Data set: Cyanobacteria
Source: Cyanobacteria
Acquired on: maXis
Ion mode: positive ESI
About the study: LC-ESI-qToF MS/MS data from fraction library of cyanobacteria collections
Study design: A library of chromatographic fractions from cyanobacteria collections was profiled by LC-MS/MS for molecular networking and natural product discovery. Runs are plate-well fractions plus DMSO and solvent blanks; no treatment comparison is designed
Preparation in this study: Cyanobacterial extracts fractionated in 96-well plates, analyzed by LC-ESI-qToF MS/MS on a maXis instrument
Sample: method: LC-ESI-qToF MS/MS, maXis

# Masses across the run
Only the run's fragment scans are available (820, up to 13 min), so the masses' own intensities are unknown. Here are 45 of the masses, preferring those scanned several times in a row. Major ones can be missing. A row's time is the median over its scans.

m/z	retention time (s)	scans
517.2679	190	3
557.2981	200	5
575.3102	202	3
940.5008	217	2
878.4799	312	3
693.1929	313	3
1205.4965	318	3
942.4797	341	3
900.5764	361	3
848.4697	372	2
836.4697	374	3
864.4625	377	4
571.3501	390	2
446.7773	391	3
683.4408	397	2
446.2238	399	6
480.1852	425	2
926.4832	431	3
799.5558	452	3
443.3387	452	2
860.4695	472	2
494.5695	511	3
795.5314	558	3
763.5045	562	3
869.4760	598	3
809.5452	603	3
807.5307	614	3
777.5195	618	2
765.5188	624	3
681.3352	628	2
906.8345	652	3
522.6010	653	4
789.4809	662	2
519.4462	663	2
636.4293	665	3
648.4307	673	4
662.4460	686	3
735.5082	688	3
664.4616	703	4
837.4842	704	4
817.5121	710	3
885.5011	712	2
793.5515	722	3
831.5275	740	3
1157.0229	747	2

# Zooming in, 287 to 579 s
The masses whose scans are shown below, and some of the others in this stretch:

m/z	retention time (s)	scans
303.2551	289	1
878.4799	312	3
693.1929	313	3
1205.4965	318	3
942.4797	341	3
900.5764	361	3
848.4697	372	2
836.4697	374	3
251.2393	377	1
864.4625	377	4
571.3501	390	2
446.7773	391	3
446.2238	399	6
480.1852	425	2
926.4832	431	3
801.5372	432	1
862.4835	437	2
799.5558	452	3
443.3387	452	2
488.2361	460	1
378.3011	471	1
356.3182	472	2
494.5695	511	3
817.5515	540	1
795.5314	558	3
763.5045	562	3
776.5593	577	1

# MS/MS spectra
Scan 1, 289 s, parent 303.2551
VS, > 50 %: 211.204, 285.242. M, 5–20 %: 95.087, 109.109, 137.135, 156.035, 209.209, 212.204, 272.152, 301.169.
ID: Likely the lipid MG 14:0 (C17H34O4, [M+H]+).
Fragment ions: 285.242 = C17H33O3+ loss of H2O | 211.204 = C14H27O+ loss of C3H8O3 | 95.087 = C7H11+

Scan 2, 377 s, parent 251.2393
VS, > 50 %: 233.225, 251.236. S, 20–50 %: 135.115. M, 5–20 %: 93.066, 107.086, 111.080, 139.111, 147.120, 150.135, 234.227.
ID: Tentative composition C17H31O+.

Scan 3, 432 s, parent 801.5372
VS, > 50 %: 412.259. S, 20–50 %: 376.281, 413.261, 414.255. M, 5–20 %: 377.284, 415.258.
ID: [2M+Na]+ of C21H40ClNO3; a weak lead is Columbamide J, CCCCCCC(Cl)CCCCC=CCCC(=O)N(C)C(CO)COC or something close to it. Another ion of the same compound would help confirm this.

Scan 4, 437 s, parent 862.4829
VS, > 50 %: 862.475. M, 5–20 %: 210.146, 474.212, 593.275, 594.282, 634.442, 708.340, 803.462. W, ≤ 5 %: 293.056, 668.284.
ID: [M+Na]+ of C45H69N5O8S; a weak lead is Apratoxin A, CCC(C)C1C(=O)N2CCCC2C(=O)OC(C(C)(C)C)CC(C)CC(O)C(C)C2=NC(C=C(C)C(=O)NC(Cc3ccc(OC)cc3)C(=O)N(C)C(C)C(=O)N1C)CS2 or something close to it.

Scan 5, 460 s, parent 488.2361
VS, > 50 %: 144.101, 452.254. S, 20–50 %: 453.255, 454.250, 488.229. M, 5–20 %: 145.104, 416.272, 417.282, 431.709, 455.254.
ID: [M+Na]+ of C23H41Cl2NO4; a weak lead is Columbamide A, COCC(COC(C)=O)N(C)C(=O)CCC=CCCCCC(Cl)CCCCCCCl or something close to it. A better scan would help confirm this.
Fragment ions: 488.229 = C23H41Cl2NNaO4+ (precursor) | 452.254 = C23H40ClNNaO4+ loss of HCl | 144.101 = C7H14NO2+
Ranked candidates for C23H41Cl2NO4 [M+Na]+: Columbamide A, COCC(COC(C)=O)N(C)C(=O)CCC=CCCCCC(Cl)CCCCCCCl, p=0.29 | other, p=0.71

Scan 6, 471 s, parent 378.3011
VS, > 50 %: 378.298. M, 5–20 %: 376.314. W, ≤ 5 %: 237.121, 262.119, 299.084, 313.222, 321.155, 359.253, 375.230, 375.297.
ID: Tentative composition C21H41NNaO3+. Another ion of the same compound would help confirm this.

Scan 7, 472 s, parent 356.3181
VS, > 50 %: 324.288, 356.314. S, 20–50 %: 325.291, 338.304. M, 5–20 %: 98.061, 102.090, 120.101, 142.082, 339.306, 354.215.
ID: Tentative composition C21H42NO3+.
Fragment ions: 356.314 = C21H42NO3+ (precursor) | 338.304 = C21H40NO2+ loss of H2O | 324.288 = C20H38NO2+ loss of CH4O | 120.101 = C5H14NO2+ | 102.090 = C5H12NO+ | 98.061 = C5H8NO+
Ranked candidates for C21H41NO3 [M+H]+: Serinolamide C, CCCCCCCCCCCCCC=C(C)C(=O)NC(CO)COC, p=0.20 | methyl 4-(hexadecylamino)-4-oxobutanoate, CCCCCCCCCCCCCCCCNC(=O)CCC(=O)OC, p=0.06 | other, p=0.74

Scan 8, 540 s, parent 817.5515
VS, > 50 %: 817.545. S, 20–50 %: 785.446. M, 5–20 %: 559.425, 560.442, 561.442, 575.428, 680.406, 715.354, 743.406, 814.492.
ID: Tentative composition C44H80O11P+. What was isolated is the M+2 isotope of that ion.

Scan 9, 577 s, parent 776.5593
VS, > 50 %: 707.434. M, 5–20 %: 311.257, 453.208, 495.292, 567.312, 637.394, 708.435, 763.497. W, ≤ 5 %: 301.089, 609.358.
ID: Tentative composition C45H79NO7P+. Another ion of the same compound would help confirm this. Much of the strong signal is not assigned to this ion.

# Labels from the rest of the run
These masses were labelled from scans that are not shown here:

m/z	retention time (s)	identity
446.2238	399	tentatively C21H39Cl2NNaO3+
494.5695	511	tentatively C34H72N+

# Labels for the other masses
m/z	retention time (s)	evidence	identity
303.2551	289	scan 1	likely MG 14:0, C17H34O4 [M+H]+
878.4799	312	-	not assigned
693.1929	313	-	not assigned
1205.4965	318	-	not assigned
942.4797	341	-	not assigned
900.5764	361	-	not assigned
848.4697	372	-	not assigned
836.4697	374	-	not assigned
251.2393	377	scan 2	tentatively C17H31O+
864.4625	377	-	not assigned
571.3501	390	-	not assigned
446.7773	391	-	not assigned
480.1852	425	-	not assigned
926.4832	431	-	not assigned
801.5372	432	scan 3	tentatively Columbamide J or an isomer, C21H40ClNO3 [2M+Na]+
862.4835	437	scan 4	tentatively Apratoxin A or an isomer, C45H69N5O8S [M+Na]+
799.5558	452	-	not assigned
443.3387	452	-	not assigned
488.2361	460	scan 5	tentatively Columbamide A or an isomer, C23H41Cl2NO4 [M+Na]+
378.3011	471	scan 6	tentatively C21H41NNaO3+
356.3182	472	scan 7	tentatively C21H42NO3+
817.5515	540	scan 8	perhaps an isotope peak of C44H80O11P+
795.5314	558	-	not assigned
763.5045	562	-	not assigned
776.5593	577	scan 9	tentatively C45H79NO7P+ (the spectrum may be mixed)